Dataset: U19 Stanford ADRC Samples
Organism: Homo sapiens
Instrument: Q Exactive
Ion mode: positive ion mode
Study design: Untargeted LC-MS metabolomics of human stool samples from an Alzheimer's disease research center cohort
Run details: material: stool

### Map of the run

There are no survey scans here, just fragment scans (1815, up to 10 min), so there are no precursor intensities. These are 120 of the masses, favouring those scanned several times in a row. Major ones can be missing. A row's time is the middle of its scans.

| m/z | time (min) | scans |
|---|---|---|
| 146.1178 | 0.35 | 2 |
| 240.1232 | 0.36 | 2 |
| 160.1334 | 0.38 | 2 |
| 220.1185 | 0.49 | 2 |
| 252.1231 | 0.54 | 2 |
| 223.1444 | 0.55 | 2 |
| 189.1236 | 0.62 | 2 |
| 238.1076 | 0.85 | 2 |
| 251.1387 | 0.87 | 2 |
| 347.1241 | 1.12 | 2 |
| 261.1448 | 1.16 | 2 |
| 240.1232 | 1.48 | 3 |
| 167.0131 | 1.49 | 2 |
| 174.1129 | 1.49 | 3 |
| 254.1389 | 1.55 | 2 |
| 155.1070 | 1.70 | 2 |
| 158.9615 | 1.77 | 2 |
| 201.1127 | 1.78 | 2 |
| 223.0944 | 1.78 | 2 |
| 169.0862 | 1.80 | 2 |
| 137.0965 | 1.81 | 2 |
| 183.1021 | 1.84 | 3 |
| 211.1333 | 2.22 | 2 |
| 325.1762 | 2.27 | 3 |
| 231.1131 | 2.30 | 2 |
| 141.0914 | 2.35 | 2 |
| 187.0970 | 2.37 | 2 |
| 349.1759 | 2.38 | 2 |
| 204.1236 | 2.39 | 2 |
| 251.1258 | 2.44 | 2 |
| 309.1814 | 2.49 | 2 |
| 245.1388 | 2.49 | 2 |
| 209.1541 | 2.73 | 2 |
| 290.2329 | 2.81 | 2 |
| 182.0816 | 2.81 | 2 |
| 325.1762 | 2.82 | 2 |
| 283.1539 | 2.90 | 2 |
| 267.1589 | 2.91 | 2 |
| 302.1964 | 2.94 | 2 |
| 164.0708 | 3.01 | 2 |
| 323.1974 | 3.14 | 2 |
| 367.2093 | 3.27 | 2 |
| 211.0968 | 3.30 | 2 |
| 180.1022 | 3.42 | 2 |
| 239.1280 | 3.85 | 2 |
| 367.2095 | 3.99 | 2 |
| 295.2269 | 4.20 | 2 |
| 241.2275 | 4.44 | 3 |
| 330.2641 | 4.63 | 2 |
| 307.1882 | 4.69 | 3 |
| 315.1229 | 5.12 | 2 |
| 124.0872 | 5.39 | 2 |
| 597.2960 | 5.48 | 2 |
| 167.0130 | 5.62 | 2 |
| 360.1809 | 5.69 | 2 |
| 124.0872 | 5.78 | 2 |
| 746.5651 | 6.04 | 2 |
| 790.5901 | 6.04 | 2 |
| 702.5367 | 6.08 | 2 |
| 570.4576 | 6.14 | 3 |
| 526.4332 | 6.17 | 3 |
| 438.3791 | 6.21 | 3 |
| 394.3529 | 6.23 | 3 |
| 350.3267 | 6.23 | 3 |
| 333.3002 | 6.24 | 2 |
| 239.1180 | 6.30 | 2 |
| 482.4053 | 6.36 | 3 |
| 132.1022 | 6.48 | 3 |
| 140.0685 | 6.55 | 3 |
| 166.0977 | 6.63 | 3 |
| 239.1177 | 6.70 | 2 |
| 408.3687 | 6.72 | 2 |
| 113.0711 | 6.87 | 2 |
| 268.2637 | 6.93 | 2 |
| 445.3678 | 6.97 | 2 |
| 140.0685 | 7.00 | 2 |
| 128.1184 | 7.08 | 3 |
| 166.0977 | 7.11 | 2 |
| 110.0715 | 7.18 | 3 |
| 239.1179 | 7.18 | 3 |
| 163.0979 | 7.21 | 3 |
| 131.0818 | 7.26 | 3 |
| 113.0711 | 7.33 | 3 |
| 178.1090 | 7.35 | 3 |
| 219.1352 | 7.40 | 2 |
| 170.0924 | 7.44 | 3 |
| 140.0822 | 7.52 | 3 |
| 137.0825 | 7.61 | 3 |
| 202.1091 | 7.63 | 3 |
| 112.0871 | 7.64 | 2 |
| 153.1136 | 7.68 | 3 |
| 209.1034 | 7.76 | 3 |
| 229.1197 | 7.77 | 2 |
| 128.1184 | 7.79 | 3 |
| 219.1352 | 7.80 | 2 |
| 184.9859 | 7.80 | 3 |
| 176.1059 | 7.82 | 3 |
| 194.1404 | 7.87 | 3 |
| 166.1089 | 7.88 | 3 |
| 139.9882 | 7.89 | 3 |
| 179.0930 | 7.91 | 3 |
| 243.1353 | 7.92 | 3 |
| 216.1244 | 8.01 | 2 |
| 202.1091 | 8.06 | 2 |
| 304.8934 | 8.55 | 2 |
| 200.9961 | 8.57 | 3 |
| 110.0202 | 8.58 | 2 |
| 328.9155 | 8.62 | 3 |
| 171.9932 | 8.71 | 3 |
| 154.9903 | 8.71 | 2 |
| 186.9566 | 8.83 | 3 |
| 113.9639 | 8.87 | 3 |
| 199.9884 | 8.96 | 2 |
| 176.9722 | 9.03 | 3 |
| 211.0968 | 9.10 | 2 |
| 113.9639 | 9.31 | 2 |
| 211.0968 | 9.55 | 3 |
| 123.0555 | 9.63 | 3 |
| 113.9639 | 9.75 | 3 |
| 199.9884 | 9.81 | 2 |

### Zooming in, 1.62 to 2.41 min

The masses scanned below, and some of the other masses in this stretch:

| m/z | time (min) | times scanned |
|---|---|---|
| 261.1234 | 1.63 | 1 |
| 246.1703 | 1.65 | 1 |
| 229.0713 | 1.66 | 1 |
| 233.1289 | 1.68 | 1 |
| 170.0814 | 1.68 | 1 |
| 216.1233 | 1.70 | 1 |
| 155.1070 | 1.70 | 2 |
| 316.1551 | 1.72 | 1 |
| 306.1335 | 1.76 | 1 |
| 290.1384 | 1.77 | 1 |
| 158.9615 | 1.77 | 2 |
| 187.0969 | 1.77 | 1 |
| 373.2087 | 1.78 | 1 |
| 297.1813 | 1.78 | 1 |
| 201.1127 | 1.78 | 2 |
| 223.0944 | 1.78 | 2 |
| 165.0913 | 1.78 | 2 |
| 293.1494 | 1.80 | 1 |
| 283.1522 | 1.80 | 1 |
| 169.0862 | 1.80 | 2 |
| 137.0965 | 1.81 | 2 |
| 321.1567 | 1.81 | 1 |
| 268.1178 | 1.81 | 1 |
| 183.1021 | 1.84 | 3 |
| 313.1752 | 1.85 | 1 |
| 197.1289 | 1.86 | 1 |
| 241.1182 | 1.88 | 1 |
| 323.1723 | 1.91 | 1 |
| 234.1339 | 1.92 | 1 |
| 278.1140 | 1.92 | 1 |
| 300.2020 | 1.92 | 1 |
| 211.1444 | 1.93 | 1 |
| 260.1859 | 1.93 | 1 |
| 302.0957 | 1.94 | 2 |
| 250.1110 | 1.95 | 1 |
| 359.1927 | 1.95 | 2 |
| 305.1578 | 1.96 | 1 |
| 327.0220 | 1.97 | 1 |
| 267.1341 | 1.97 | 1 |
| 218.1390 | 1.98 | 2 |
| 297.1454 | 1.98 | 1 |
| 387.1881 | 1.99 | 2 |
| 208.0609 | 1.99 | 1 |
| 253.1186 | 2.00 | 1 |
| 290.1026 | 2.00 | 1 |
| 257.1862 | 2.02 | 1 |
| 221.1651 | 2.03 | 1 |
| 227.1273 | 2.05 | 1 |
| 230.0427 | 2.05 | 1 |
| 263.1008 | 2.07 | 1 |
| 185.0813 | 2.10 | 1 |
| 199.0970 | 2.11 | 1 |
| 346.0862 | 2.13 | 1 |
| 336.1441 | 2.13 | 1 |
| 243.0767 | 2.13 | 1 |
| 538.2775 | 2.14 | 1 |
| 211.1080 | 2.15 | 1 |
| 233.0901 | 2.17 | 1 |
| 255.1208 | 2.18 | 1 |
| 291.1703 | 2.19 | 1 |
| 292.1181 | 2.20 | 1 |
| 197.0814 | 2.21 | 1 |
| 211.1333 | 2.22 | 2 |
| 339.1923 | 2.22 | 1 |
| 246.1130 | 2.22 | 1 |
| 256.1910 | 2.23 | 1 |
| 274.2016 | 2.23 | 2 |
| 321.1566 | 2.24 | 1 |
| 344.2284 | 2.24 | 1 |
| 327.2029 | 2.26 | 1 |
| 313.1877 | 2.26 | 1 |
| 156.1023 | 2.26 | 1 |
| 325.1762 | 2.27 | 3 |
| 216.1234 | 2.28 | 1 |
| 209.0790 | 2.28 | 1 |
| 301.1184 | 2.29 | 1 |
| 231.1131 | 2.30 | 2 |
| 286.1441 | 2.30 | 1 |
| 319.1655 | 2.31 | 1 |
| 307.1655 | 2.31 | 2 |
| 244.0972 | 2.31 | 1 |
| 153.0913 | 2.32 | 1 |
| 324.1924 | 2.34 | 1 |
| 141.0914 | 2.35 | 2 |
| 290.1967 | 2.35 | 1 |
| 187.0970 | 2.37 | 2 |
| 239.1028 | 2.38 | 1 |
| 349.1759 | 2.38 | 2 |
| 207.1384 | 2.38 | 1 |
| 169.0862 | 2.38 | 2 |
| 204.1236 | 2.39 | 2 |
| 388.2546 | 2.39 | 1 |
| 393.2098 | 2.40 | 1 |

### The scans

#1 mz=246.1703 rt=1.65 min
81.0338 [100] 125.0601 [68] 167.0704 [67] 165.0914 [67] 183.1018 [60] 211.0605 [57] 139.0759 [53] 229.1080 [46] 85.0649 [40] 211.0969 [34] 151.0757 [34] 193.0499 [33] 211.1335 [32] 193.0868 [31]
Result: Ion formula C12H24NO4+; adduct and structure open.

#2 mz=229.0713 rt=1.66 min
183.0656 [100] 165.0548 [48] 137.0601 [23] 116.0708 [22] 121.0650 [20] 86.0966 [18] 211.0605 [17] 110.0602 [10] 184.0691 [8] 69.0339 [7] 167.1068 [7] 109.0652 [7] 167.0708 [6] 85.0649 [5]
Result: Formula C10H12O6 ([M+H]+), rings plus double bonds: 5. No structure assigned.
Peak formulas, by exact mass: 69.0339: C4H5O+; 85.0649: C5H9O+; 109.0652: C7H9O+; 121.0650: C8H9O+; 137.0601: C8H9O2+ (loss of C2H4O4); 165.0548: C9H9O3+ (loss of CH2O2 + H2O); 167.0708: C9H11O3+ (loss of CH2O3); 183.0656: C9H11O4+ (loss of CH2O2); 211.0605: C10H11O5+ (loss of H2O)

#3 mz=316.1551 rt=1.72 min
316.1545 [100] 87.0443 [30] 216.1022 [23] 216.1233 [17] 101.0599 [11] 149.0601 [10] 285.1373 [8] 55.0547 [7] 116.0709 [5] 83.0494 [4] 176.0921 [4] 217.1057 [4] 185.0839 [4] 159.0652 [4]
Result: Ion formula C18H22NO4+; adduct and structure open.
Peak formulas, by exact mass: 55.0547: C4H7+; 83.0494: C5H7O+; 87.0443: C4H7O2+; 101.0599: C5H9O2+; 116.0709: C5H10NO2+; 149.0601: C9H9O2+; 159.0652: C7H11O4+; 176.0921: C7H14NO4+; 185.0839: C12H11NO+•; 216.1022: C13H14NO2+; 216.1233: C10H18NO4+; 285.1373: C17H19NO3+•; 316.1545: precursor

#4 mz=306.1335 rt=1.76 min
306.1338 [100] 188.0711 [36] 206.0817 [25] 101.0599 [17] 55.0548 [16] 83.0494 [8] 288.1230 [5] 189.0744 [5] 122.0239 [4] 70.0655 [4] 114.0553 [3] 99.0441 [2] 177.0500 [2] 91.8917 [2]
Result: Ion formula probably C16H20NO5+.
Peak formulas, by exact mass: 55.0548: C4H7+; 70.0655: C4H8N+; 83.0494: C5H7O+; 99.0441: C5H7O2+; 101.0599: C5H9O2+; 114.0553: C5H8NO2+; 122.0239: C6H4NO2+; 188.0711: C11H10NO2+; 206.0817: C11H12NO3+; 288.1230: C16H18NO4+ (loss of H2O); 306.1338: precursor

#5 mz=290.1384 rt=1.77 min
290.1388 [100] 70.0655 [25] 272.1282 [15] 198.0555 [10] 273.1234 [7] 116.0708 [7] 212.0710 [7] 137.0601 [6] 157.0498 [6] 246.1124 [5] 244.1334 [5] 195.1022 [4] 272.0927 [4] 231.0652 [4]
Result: Ion formula probably C16H20NO4+.
Peak formulas, by exact mass: 70.0655: C4H8N+; 116.0708: C5H10NO2+; 137.0601: C8H9O2+; 157.0498: C7H9O4+; 195.1022: C11H15O3+ (loss of C5H5NO); 212.0710: C13H10NO2+; 231.0652: C13H11O4+ (loss of C3H9N); 244.1334: C15H18NO2+ (loss of CH2O2); 246.1124: C14H16NO3+ (loss of C2H4O); 272.1282: C16H18NO3+ (loss of H2O); 290.1388: precursor

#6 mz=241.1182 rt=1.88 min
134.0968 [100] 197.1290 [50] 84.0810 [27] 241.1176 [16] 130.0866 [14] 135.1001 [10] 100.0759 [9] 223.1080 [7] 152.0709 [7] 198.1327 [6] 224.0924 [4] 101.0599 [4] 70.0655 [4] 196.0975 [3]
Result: Likely formula C11H16N2O4 ([M+H]+, ion C11H17N2O4+).
Peak formulas, by exact mass: 84.0810: C5H10N+; 100.0759: C5H10NO+; 130.0866: C6H12NO2+; 134.0968: C9H12N+; 152.0709: C8H10NO2+ (loss of C3H7NO2); 197.1290: C10H17N2O2+ (loss of CO2); 223.1080: C11H15N2O3+ (loss of H2O); 224.0924: C11H14NO4+ (loss of NH3); 241.1176: precursor
Structure candidates for C11H16N2O4 [M+H]+, most likely first: NC(CCCCn1cccc1C(=O)O)C(=O)O (in silico) 0.12; other 0.88

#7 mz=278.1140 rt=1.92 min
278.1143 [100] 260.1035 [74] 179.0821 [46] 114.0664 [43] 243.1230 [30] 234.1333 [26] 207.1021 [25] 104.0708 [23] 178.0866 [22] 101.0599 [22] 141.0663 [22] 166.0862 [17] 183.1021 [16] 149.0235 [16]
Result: Ion formula C13H16N3O4+; adduct and structure open.
Peak formulas, by exact mass: 101.0599: C5H9O2+; 104.0708: C4H10NO2+; 114.0664: C4H8N3O+; 141.0663: C6H9N2O2+; 149.0235: C8H5O3+; 166.0862: C9H12NO2+; 178.0866: C10H12NO2+; 179.0821: C9H11N2O2+ (loss of C4H5NO2); 183.1021: C10H15O3+ (loss of C3HN3O); 207.1021: C12H15O3+ (loss of CHN3O); 260.1035: C13H14N3O3+ (loss of H2O); 278.1143: precursor

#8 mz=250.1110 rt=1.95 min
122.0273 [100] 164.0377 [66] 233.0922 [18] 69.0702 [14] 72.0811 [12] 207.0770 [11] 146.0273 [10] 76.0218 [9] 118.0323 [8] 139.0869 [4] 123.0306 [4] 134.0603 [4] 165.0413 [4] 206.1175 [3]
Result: Likely formula C10H19NO4S ([M+H]+, ion C10H20NO4S+).
Peak formulas, by exact mass: 69.0702: C5H9+; 72.0811: C4H10N+; 76.0218: C2H6NS+; 118.0323: C4H8NOS+; 122.0273: C3H8NO2S+; 146.0273: C5H8NO2S+; 164.0377: C5H10NO3S+ (loss of C5H10O)
Structure candidates for C10H19NO4S [M+H]+, most likely first: N-acetylfelinine*, CC(=O)NC(CSC(C)(C)CCO)C(=O)O 0.17; CC(=O)NC(CSCCC(C)(C)O)C(=O)O 0.04; other 0.79

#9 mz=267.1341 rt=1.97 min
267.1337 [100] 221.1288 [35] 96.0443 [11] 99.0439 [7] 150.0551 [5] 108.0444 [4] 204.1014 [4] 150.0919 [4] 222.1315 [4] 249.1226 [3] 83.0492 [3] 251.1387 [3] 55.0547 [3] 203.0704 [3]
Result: Likely formula C13H18N2O4 ([M+H]+, ion C13H19N2O4+).
Peak formulas, by exact mass: 55.0547: C4H7+; 83.0492: C5H7O+; 96.0443: C5H6NO+; 99.0439: C5H7O2+; 108.0444: C6H6NO+; 150.0551: C8H8NO2+; 150.0919: C9H12NO+; 203.0704: C12H11O3+; 204.1014: C12H14NO2+ (loss of CH5NO2); 221.1288: C12H17N2O2+ (loss of CH2O2); 267.1337: precursor

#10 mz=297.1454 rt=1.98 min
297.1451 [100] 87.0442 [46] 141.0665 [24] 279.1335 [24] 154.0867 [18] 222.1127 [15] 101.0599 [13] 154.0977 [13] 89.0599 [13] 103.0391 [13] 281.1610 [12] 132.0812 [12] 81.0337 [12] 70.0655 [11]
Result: Ion formula probably C14H21N2O5+.
Peak formulas, by exact mass: 70.0655: C4H8N+; 81.0337: C5H5O+; 87.0442: C4H7O2+; 89.0599: C4H9O2+; 101.0599: C5H9O2+; 103.0391: C4H7O3+; 132.0812: C9H10N+; 141.0665: C6H9N2O2+; 154.0867: C8H12NO2+; 222.1127: C12H16NO3+ (loss of C2H5NO2); 279.1335: C14H19N2O4+ (loss of H2O); 297.1451: precursor

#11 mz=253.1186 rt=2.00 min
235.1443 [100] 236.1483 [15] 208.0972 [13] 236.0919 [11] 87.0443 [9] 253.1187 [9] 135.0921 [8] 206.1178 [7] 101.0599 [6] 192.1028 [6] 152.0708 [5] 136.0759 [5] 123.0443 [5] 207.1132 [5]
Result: Ion formula probably C12H17N2O4+. Some main peaks are unassigned, so the spectrum may be mixed.

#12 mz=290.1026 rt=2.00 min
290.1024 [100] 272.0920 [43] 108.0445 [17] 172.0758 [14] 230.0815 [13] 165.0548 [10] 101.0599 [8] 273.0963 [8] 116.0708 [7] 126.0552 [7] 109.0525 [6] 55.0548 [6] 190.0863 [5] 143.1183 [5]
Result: Ion formula C15H16NO5+; adduct and structure open.
Peak formulas, by exact mass: 55.0548: C4H7+; 101.0599: C5H9O2+; 108.0445: C6H6NO+; 109.0525: C6H7NO+•; 116.0708: C5H10NO2+; 126.0552: C6H8NO2+; 165.0548: C9H9O3+; 172.0758: C11H10NO+; 190.0863: C11H12NO2+; 230.0815: C13H12NO3+ (loss of C2H4O2); 272.0920: C15H14NO4+ (loss of H2O); 290.1024: precursor

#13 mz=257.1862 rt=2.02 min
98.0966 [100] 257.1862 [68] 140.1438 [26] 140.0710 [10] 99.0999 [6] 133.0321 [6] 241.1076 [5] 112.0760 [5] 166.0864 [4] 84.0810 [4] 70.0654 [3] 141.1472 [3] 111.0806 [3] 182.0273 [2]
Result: Likely formula C13H24N2O3 ([M+H]+, ion C13H25N2O3+). Class: Carboxylic acids and derivatives.
Peak formulas, by exact mass: 98.0966: C6H12N+; 112.0760: C6H10NO+; 140.0710: C7H10NO2+; 140.1438: C9H18N+; 257.1862: precursor

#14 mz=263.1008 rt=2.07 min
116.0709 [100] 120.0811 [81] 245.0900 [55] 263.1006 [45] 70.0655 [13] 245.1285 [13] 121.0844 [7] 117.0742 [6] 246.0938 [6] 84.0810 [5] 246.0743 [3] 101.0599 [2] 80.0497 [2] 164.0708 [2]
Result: Ion formula C11H16N2NaO4+; adduct and structure open. This ion alone may not settle the call.
Peak formulas, by exact mass: 70.0655: C4H8N+; 84.0810: C5H10N+; 116.0709: C5H10NO2+; 120.0811: C8H10N+; 245.0900: C11H14N2NaO3+ (loss of H2O); 263.1006: precursor

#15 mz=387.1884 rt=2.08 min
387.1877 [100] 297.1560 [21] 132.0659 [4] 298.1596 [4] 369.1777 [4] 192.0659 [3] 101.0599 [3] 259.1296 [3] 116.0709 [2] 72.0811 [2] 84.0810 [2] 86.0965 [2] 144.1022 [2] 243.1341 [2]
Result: Ion formula probably C16H27N4O7+.
Peak formulas, by exact mass: 72.0811: C4H10N+; 84.0810: C5H10N+; 86.0965: C5H12N+; 101.0599: C5H9O2+; 116.0709: C5H10NO2+; 132.0659: C5H10NO3+; 144.1022: C7H14NO2+; 192.0659: C10H10NO3+; 243.1341: C11H19N2O4+; 259.1296: C11H19N2O5+; 297.1560: C13H21N4O4+ (loss of C3H6O3); 369.1777: C16H25N4O6+ (loss of H2O); 387.1877: precursor

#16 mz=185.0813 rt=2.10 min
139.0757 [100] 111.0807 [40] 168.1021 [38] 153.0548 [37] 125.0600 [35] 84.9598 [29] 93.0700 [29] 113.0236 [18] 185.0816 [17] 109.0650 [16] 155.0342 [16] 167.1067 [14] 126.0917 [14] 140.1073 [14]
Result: Likely formula C9H12O4 ([M+H]+, ion C9H13O4+).
Peak formulas, by exact mass: 93.0700: C7H9+ (loss of C2H4O4); 109.0650: C7H9O+ (loss of C2H4O3); 111.0807: C7H11O+ (loss of C2H2O3); 113.0236: C5H5O3+ (loss of C4H8O); 125.0600: C7H9O2+ (loss of C2H4O2); 139.0757: C8H11O2+ (loss of CH2O2); 153.0548: C8H9O3+ (loss of CH4O); 155.0342: C7H7O4+ (loss of C2H6); 185.0816: precursor

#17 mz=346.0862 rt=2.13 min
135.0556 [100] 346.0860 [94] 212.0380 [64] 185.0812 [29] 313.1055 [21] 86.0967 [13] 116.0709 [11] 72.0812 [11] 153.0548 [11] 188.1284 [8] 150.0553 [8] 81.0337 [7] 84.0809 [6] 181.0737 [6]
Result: Likely formula C16H15N3O4S ([M+H]+, ion C16H16N3O4S+). Class: Benzimidazoles.
Peak formulas, by exact mass: 72.0812: C4H10N+; 81.0337: C5H5O+; 84.0809: C5H10N+; 116.0709: C5H10NO2+; 135.0556: C7H7N2O+; 150.0553: C8H8NO2+; 153.0548: C8H9O3+; 212.0380: C9H10NO3S+; 313.1055: C16H15N3O4+•; 346.0860: precursor

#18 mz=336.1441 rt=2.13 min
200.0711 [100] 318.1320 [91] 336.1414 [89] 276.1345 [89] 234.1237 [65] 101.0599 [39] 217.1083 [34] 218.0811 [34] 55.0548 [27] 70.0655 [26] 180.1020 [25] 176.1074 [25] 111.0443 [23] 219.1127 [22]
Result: Low-mass fragments fit 111.0443 C6H7O2+, 101.0599 C5H9O2+, 70.0655 C4H8N+, 55.0548 C4H7+. Often a marker: 70.0655 (proline immonium); isomers are possible. No formula scored well. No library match.

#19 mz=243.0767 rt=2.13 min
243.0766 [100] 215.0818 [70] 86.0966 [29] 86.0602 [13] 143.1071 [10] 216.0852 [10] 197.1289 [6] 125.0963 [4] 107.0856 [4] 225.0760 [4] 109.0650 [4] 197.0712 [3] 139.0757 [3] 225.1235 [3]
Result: Ion formula probably C13H11N2O3+.
Peak formulas, by exact mass: 197.0712: C12H9N2O+ (loss of CH2O2); 215.0818: C12H11N2O2+ (loss of CO); 243.0766: precursor

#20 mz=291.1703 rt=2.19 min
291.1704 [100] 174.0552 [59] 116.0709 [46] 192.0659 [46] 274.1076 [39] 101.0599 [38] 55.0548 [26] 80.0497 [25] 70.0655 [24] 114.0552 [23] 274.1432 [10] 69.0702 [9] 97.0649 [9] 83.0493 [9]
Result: Ion formula probably C16H23N2O3+.
Peak formulas, by exact mass: 55.0548: C4H7+; 69.0702: C5H9+; 70.0655: C4H8N+; 80.0497: C5H6N+; 83.0493: C5H7O+; 97.0649: C6H9O+; 101.0599: C5H9O2+; 114.0552: C5H8NO2+; 116.0709: C5H10NO2+; 174.0552: C10H8NO2+; 192.0659: C10H10NO3+ (loss of C6H13N); 274.1432: C16H20NO3+ (loss of NH3); 291.1704: precursor

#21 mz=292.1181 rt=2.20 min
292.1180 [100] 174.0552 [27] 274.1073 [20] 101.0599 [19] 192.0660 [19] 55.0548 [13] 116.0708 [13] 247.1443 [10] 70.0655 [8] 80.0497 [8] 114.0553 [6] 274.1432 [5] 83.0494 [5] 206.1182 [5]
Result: Formula only (level 4): C15H17NO5, [M+H]+.
Peak formulas, by exact mass: 55.0548: C4H7+; 70.0655: C4H8N+; 80.0497: C5H6N+; 83.0494: C5H7O+; 101.0599: C5H9O2+; 114.0553: C5H8NO2+; 116.0708: C5H10NO2+; 174.0552: C10H8NO2+; 192.0660: C10H10NO3+; 206.1182: C12H16NO2+ (loss of C3H2O3); 274.1073: C15H16NO4+ (loss of H2O); 292.1180: precursor

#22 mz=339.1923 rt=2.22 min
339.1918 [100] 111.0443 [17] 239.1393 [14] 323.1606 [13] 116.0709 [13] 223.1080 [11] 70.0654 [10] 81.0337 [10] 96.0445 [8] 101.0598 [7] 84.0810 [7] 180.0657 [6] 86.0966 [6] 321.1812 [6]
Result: Ion formula probably C17H27N2O5+.
Peak formulas, by exact mass: 70.0654: C4H8N+; 81.0337: C5H5O+; 84.0810: C5H10N+; 86.0966: C5H12N+; 96.0445: C5H6NO+; 101.0598: C5H9O2+; 111.0443: C6H7O2+; 116.0709: C5H10NO2+; 180.0657: C9H10NO3+; 223.1080: C11H15N2O3+; 239.1393: C12H19N2O3+; 321.1812: C17H25N2O4+ (loss of H2O); 323.1606: C16H23N2O5+ (loss of CH4); 339.1918: precursor

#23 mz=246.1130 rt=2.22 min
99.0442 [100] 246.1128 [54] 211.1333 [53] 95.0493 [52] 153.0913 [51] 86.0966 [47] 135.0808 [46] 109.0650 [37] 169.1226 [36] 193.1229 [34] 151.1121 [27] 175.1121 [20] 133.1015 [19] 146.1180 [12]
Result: Ion formula probably C14H16NO3+.
Peak formulas, by exact mass: 95.0493: C6H7O+; 99.0442: C5H7O2+; 109.0650: C7H9O+; 133.1015: C10H13+; 135.0808: C9H11O+; 153.0913: C9H13O2+ (loss of C5H3NO); 175.1121: C12H15O+ (loss of C2HNO2); 246.1128: precursor

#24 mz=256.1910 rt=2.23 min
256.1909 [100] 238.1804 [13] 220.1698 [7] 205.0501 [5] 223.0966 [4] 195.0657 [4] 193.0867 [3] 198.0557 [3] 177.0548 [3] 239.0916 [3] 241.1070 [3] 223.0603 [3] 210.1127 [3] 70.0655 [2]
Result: Ion formula probably C14H26NO3+.

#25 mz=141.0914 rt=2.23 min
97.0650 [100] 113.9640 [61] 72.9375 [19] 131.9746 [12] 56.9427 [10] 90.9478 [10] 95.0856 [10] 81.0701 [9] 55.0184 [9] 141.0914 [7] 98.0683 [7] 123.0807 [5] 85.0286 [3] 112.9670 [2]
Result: Ion formula C8H13O2+; adduct and structure open. Some main peaks are unassigned, so the spectrum may be mixed.

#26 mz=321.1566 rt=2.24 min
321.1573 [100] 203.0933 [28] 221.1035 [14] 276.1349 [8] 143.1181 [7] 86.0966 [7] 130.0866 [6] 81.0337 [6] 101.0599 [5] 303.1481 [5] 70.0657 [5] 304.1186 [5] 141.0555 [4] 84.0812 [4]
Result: Mass differences fit CH3NO to 276.1349. Low-mass fragments fit 143.1181 C7H15N2O+, 141.0555 C7H9O3+, 130.0866 C6H12NO2+, 101.0599 C5H9O2+, 86.0966 C5H12N+, 84.0812 C5H10N+, 81.0337 C5H5O+, 70.0657 C4H8N+. Often a marker: 86.0966 (leucine or isoleucine immonium), 70.0657 (proline immonium); isomers are possible. Ranked ion formulas (unconfirmed): C15H21N4O4+ 0.29. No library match.

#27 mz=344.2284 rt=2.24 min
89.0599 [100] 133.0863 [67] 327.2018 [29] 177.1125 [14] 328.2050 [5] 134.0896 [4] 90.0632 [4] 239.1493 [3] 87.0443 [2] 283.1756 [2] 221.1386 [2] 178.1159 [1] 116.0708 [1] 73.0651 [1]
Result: [M+NH4]+ of C14H30O8: heptaethylene glycol, OCCOCCOCCOCCOCCOCCOCCO.
Peak formulas, by exact mass: 89.0599: C4H9O2+ (piece *CCOCCO); 133.0863: C6H13O3+ (piece *CCOCCOCCO); 177.1125: C8H17O4+ (piece *CCOCCOCCOCCO); 327.2018: C14H31O8+ (loss of NH3)
Structure candidates for C14H30O8 [M+NH4]+, most likely first: heptaethylene glycol, OCCOCCOCCOCCOCCOCCOCCO 0.96; other 0.04

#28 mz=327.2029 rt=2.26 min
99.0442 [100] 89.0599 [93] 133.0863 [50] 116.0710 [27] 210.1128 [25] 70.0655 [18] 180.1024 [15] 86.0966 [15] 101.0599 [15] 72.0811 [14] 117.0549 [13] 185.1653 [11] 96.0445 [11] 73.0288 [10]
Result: Comes out with scan 27, and together they fit one molecule, C14H30O8, as [M+NH4]+ there and [M+H]+ here. Going by this scan only: Ranked ion formulas (unconfirmed): C15H27N4O4+ 0.64. Top candidate: [M+H]+ of C15H26N4O4. Assuming C15H27N4O4+: assigned ions: 210.1128 C11H16NO3+, 185.1653 C10H21N2O+, 180.1024 C10H14NO2+, 117.0549 C5H9O3+, 116.0710 C5H10NO2+, 101.0599 C5H9O2+, 99.0442 C5H7O2+, 96.0445 C5H6NO+, 86.0966 C5H12N+, 73.0288 C3H5O2+, 72.0811 C4H10N+, 70.0655 C4H8N+. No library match.

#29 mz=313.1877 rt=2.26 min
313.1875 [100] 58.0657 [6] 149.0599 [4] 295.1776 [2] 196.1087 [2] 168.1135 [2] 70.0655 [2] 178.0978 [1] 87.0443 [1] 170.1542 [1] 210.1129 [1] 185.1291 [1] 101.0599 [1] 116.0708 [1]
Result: Ion formula probably C14H25N4O4+. The call may need more than this one scan.
Peak formulas, by exact mass: 58.0657: C3H8N+; 70.0655: C4H8N+; 87.0443: C4H7O2+; 101.0599: C5H9O2+; 116.0708: C5H10NO2+; 149.0599: C9H9O2+; 168.1135: C8H14N3O+; 170.1542: C10H20NO+; 178.0978: C9H12N3O+; 185.1291: C9H17N2O2+; 196.1087: C9H14N3O2+; 210.1129: C11H16NO3+; 295.1776: C14H23N4O3+ (loss of H2O); 313.1875: precursor

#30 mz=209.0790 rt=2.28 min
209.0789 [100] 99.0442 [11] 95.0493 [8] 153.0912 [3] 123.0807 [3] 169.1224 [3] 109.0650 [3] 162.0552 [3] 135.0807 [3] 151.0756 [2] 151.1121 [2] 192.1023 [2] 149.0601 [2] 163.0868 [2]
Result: Likely formula C9H14O4 ([M+Na]+, ion C9H14NaO4+). This ion alone may not settle the call.
Peak formulas, by exact mass: 95.0493: C6H7O+; 99.0442: C5H7O2+; 109.0650: C7H9O+; 123.0807: C8H11O+ (loss of CH3NaO3); 135.0807: C9H11O+; 149.0601: C9H9O2+; 151.0756: C9H11O2+; 209.0789: precursor

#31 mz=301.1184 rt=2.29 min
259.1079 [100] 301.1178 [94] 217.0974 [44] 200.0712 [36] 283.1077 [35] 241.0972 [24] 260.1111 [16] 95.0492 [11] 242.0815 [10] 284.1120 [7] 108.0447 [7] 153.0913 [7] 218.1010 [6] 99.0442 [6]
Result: Ion formula C16H17N2O4+; adduct and structure open.
Peak formulas, by exact mass: 95.0492: C6H7O+; 99.0442: C5H7O2+; 108.0447: C6H6NO+; 153.0913: C9H13O2+; 200.0712: C12H10NO2+; 217.0974: C12H13N2O2+ (loss of C4H4O2); 241.0972: C14H13N2O2+ (loss of C2H4O2); 242.0815: C14H12NO3+ (loss of C2H5NO); 259.1079: C14H15N2O3+ (loss of C2H2O); 283.1077: C16H15N2O3+ (loss of H2O); 301.1178: precursor

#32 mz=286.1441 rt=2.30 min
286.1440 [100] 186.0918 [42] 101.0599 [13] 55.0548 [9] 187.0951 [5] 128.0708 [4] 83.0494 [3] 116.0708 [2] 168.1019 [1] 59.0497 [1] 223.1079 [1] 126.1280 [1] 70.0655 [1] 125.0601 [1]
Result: Ion formula C17H20NO3+; adduct and structure open.
Peak formulas, by exact mass: 55.0548: C4H7+; 83.0494: C5H7O+; 101.0599: C5H9O2+; 116.0708: C5H10NO2+; 128.0708: C6H10NO2+; 186.0918: C12H12NO+; 286.1440: precursor

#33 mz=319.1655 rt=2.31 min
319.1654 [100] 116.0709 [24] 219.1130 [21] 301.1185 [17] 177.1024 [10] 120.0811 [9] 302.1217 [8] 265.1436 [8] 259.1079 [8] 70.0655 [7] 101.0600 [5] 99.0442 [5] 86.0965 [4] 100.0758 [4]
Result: Low-mass fragments fit 120.0811 C8H10N+, 116.0709 C5H10NO2+, 101.0600 C5H9O2+, 100.0758 C5H10NO+, 99.0442 C5H7O2+, 86.0965 C5H12N+, 70.0655 C4H8N+. Often a marker: 120.0811 (phenylalanine immonium), 86.0965 (leucine or isoleucine immonium), 70.0655 (proline immonium); isomers are possible. No formula scored well. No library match.

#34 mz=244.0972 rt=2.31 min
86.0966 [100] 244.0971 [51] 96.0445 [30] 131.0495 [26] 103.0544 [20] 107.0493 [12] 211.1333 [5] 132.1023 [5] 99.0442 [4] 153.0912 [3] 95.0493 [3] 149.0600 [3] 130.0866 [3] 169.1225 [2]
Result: Ion formula probably C14H14NO3+.

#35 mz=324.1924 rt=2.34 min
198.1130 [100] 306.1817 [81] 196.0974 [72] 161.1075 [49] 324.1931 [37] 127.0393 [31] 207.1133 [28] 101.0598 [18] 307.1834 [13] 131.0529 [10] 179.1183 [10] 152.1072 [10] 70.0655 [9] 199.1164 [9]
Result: Ion formula C16H26N3O4+; adduct and structure open.
Peak formulas, by exact mass: 70.0655: C4H8N+; 101.0598: C5H9O2+; 127.0393: C6H7O3+; 152.1072: C9H14NO+; 161.1075: C10H13N2+; 179.1183: C10H15N2O+; 196.0974: C10H14NO3+; 198.1130: C10H16NO3+; 207.1133: C11H15N2O2+; 306.1817: C16H24N3O3+ (loss of H2O); 324.1931: precursor

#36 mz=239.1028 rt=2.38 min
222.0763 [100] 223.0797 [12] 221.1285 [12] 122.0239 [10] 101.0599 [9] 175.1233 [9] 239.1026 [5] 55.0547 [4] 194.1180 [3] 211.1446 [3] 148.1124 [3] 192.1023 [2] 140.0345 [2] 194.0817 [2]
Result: Ion formula C11H15N2O4+; adduct and structure open.
Peak formulas, by exact mass: 101.0599: C5H9O2+; 122.0239: C6H4NO2+; 222.0763: C11H12NO4+ (loss of NH3); 239.1026: precursor

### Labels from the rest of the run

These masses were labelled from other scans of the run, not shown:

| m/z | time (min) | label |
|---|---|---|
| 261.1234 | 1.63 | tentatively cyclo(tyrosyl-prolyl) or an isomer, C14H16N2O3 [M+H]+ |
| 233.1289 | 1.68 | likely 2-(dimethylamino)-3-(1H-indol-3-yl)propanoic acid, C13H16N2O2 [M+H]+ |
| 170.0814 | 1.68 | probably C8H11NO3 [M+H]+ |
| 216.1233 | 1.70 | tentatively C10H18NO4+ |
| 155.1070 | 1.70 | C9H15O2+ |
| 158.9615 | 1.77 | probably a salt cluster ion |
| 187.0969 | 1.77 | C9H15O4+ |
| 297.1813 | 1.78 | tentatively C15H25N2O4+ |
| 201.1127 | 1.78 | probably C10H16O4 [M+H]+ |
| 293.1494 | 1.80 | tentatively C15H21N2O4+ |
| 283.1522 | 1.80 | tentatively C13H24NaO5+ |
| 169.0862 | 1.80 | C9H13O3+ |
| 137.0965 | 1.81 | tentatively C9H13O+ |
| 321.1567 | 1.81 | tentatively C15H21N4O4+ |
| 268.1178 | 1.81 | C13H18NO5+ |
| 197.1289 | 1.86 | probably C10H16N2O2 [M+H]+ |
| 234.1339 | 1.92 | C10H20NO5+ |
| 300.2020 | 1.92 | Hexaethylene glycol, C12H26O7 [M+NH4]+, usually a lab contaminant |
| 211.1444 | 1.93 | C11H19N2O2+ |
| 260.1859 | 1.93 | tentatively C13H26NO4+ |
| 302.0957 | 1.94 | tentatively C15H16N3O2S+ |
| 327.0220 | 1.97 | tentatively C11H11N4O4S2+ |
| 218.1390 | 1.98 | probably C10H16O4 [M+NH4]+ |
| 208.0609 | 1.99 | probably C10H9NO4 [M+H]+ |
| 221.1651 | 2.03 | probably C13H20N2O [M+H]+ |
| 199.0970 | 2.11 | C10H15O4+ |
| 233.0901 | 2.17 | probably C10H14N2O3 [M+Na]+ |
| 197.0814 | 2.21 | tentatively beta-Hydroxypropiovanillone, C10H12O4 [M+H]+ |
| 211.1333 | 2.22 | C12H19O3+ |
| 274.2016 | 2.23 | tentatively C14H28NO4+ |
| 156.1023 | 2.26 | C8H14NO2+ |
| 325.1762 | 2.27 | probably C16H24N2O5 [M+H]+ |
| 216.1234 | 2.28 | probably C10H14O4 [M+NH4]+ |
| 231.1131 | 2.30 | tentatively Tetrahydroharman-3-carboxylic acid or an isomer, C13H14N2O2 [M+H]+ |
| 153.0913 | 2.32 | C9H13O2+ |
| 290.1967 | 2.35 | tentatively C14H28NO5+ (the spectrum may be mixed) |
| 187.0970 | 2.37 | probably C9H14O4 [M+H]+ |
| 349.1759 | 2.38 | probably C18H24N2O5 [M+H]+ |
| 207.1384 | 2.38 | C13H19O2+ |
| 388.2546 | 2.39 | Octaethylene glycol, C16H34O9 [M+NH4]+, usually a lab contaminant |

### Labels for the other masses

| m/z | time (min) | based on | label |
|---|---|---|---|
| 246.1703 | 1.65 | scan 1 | probably C12H24NO4+ |
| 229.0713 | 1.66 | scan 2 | probably C10H12O6 [M+H]+ |
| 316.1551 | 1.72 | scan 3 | C18H22NO4+ |
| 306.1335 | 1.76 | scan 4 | tentatively C16H20NO5+ |
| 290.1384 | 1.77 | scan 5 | tentatively C16H20NO4+ |
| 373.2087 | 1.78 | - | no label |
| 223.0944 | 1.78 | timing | probably [M+Na]+ of the molecule that gives 201.1127 (C10H16O4) |
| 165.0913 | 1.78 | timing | probably [M+H-2H2O]+ of the molecule that gives 201.1127 (C10H16O4) |
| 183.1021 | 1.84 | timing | probably [M+H-H2O]+ of the molecule that gives 201.1127 (C10H16O4) |
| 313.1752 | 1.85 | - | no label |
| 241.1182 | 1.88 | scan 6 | probably C11H16N2O4 [M+H]+ |
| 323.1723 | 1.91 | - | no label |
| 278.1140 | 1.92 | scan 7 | C13H16N3O4+ |
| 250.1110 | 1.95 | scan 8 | probably C10H19NO4S [M+H]+ |
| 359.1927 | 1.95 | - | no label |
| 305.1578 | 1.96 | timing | probably [M+Na]+ of the molecule that gives 300.2020 (Hexaethylene glycol), usually a lab contaminant |
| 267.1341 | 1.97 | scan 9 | probably C13H18N2O4 [M+H]+ |
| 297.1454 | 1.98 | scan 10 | tentatively C14H21N2O5+ |
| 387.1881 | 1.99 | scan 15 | tentatively C16H27N4O7+ |
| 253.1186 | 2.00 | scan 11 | tentatively C12H17N2O4+ (the spectrum may be mixed) |
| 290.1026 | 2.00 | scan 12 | C15H16NO5+ |
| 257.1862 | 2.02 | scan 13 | probably C13H24N2O3 [M+H]+ |
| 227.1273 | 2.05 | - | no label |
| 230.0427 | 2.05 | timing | probably [M+Na]+ of the molecule that gives 208.0609 (C10H9NO4) |
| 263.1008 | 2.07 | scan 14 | probably C11H16N2NaO4+ |
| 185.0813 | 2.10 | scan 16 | probably C9H12O4 [M+H]+ |
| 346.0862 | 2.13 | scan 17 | probably C16H15N3O4S [M+H]+ |
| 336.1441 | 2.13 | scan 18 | no label |
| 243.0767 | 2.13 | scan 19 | tentatively C13H11N2O3+ |
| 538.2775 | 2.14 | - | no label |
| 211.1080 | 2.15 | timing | probably [M+H]+ of the molecule that gives 233.0901 (C10H14N2O3) |
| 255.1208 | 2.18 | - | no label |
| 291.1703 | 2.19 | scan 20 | tentatively C16H23N2O3+ |
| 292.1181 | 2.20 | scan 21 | probably C15H17NO5 [M+H]+ |
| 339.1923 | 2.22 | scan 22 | tentatively C17H27N2O5+ |
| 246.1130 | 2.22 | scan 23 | tentatively C14H16NO3+ |
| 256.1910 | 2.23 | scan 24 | tentatively C14H26NO3+ |
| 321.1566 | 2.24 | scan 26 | no label |
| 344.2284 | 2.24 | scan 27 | heptaethylene glycol, C14H30O8 [M+NH4]+, usually a lab contaminant |
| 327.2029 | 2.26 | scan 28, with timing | probably [M+H]+ of the molecule that gives 344.2284 (heptaethylene glycol), usually a lab contaminant |
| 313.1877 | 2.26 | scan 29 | tentatively C14H25N4O4+ |
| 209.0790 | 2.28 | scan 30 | probably C9H14O4 [M+Na]+ |
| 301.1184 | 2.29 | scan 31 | C16H17N2O4+ |
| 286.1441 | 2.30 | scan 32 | C17H20NO3+ |
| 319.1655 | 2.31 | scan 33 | no label |
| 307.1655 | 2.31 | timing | probably [M+H-H2O]+ of the molecule that gives 325.1762 (C16H24N2O5) |
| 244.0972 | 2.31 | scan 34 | tentatively C14H14NO3+ |
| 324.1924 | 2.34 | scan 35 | C16H26N3O4+ |
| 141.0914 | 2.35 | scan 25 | probably C8H13O2+ (the spectrum may be mixed) |
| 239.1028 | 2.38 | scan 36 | C11H15N2O4+ |
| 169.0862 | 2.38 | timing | probably [M+H-H2O]+ of the molecule that gives 187.0970 (C9H14O4) |
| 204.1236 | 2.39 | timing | probably [M+NH4]+ of the molecule that gives 187.0970 (C9H14O4) |
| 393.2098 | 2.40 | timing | probably [M+Na]+ of the molecule that gives 388.2546 (Octaethylene glycol), usually a lab contaminant |

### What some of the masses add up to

- At 1.78 min, 4 masses probably come from one molecule, C10H16O4: 201.1127 [M+H]+, 223.0944 [M+Na]+, 183.1021 [M+H-H2O]+ and 165.0913 [M+H-2H2O]+.
- At 1.92 min, 2 masses probably come from one molecule, Hexaethylene glycol (C12H26O7), usually a lab contaminant: 300.2020 [M+NH4]+ and 305.1578 [M+Na]+.
- At 1.99 min, 2 masses probably come from one molecule, C10H9NO4: 208.0609 [M+H]+ and 230.0427 [M+Na]+.
- At 2.17 min, 2 masses probably come from one molecule, C10H14N2O3: 233.0901 [M+Na]+ and 211.1080 [M+H]+.
- At 2.24 min, 2 masses probably come from one molecule, heptaethylene glycol (C14H30O8), usually a lab contaminant: 344.2284 [M+NH4]+ and 327.2029 [M+H]+.
- At 2.27 min, 2 masses probably come from one molecule, C16H24N2O5: 325.1762 [M+H]+ and 307.1655 [M+H-H2O]+.
- At 2.37 min, 3 masses probably come from one molecule, C9H14O4: 187.0970 [M+H]+, 204.1236 [M+NH4]+ and 169.0862 [M+H-H2O]+.
- At 2.39 min, 2 masses probably come from one molecule, Octaethylene glycol (C16H34O9), usually a lab contaminant: 388.2546 [M+NH4]+ and 393.2098 [M+Na]+.